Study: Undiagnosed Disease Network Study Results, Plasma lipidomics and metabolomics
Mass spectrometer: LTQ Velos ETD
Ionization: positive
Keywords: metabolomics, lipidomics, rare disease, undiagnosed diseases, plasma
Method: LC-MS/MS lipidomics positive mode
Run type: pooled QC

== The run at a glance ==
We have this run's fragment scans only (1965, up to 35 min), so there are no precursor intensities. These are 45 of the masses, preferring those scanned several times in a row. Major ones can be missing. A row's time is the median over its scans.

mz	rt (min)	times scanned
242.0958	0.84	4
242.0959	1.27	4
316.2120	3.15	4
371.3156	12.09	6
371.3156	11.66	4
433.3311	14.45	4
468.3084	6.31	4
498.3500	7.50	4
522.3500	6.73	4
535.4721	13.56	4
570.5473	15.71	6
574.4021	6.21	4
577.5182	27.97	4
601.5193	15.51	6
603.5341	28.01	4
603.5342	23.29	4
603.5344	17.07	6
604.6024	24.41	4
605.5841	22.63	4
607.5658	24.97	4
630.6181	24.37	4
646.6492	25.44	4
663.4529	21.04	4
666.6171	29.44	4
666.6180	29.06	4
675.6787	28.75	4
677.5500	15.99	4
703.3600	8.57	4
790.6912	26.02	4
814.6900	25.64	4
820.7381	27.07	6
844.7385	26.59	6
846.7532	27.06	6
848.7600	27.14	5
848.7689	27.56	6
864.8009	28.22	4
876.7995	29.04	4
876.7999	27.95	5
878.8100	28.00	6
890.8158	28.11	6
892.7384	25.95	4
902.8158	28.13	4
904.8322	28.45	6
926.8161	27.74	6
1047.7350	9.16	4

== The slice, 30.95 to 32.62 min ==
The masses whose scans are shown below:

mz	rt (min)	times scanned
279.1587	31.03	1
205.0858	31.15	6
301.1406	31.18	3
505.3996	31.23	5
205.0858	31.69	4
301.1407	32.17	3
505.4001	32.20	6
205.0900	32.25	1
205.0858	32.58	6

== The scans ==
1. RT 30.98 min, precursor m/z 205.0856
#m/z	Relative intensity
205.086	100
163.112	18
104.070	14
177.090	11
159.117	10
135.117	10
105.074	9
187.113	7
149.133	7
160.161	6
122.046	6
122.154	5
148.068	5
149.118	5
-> Ion formula probably C12H13O3+. This scan alone may not settle the call.

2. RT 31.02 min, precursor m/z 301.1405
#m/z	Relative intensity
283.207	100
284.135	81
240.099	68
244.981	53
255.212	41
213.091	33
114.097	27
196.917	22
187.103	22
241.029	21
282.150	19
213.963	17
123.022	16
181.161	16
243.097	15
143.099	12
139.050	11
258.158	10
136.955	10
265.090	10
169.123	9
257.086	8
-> Ion formula probably C16H22NaO4+. This scan alone may not settle the call. Much of the strong signal is not assigned to this ion.

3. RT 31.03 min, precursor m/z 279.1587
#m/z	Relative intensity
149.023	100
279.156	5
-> Ion C16H23O4+, likely [M+H]+ of C16H22O4; structure open. Estimated probability 0.81. Class: Benzene and substituted derivatives. This scan alone may not settle the call.
Fragment ions:
149.023 C8H5O3+
279.156 precursor
Structure candidates for C16H22O4 [M+H]+, most likely first:
0.25 Dibutyl phthalate, CCCCOC(=O)c1ccccc1C(=O)OCCCC
0.06 Diisobutyl phthalate, CC(C)COC(=O)c1ccccc1C(=O)OCC(C)C
0.05 Octyl hydrogen phthalate, CCCCCCCCOC(=O)c1ccccc1C(=O)O
0.64 something else

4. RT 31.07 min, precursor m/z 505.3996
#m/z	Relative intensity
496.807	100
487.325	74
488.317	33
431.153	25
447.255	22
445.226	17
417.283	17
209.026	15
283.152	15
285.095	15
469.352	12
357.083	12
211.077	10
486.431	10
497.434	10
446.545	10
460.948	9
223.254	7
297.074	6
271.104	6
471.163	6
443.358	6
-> Ion formula probably C30H53N2O4+. This scan alone may not settle the call. Much of the strong signal is not assigned to this ion.

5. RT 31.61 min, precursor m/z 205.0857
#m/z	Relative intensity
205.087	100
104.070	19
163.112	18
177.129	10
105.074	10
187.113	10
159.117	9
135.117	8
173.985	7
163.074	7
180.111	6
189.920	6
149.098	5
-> Ion formula probably C12H13O3+. This scan alone may not settle the call.

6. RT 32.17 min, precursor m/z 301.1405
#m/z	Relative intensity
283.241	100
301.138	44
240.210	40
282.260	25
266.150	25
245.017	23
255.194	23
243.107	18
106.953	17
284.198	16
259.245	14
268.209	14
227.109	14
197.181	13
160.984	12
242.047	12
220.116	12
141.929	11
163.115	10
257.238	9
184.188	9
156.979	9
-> Ion formula probably C16H22NaO4+. This scan alone may not settle the call. Much of the strong signal is not assigned to this ion.

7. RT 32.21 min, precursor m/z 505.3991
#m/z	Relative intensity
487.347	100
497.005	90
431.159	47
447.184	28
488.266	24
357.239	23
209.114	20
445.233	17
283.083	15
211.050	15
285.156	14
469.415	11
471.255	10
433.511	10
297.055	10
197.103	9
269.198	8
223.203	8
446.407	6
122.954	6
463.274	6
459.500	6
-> Ion formula probably C30H53N2O4+. This scan alone may not settle the call. Much of the strong signal is not assigned to this ion.

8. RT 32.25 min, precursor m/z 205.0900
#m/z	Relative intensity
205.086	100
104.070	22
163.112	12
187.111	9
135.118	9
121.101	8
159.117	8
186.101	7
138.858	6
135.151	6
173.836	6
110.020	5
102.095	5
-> Not annotated.

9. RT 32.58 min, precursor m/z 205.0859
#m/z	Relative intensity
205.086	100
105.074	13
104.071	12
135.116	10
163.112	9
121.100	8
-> Ion formula probably C12H13O3+. This scan alone may not settle the call.

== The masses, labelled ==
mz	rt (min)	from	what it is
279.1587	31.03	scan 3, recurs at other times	probably C16H22O4 [M+H]+ (perhaps background, or a peak's tail)
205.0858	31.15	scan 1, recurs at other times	tentatively C12H13O3+ (perhaps background, or a peak's tail)
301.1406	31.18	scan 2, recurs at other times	tentatively C16H22NaO4+ (the spectrum may be mixed) (perhaps background, or a peak's tail)
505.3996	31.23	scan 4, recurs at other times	tentatively C30H53N2O4+ (the spectrum may be mixed) (perhaps background, or a peak's tail)
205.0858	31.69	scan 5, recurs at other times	tentatively C12H13O3+ (perhaps background, or a peak's tail)
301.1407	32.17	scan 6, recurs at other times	tentatively C16H22NaO4+ (the spectrum may be mixed) (perhaps background, or a peak's tail)
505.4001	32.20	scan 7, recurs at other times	tentatively C30H53N2O4+ (the spectrum may be mixed) (perhaps background, or a peak's tail)
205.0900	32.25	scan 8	unassigned
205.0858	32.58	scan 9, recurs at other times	tentatively C12H13O3+ (perhaps background, or a peak's tail)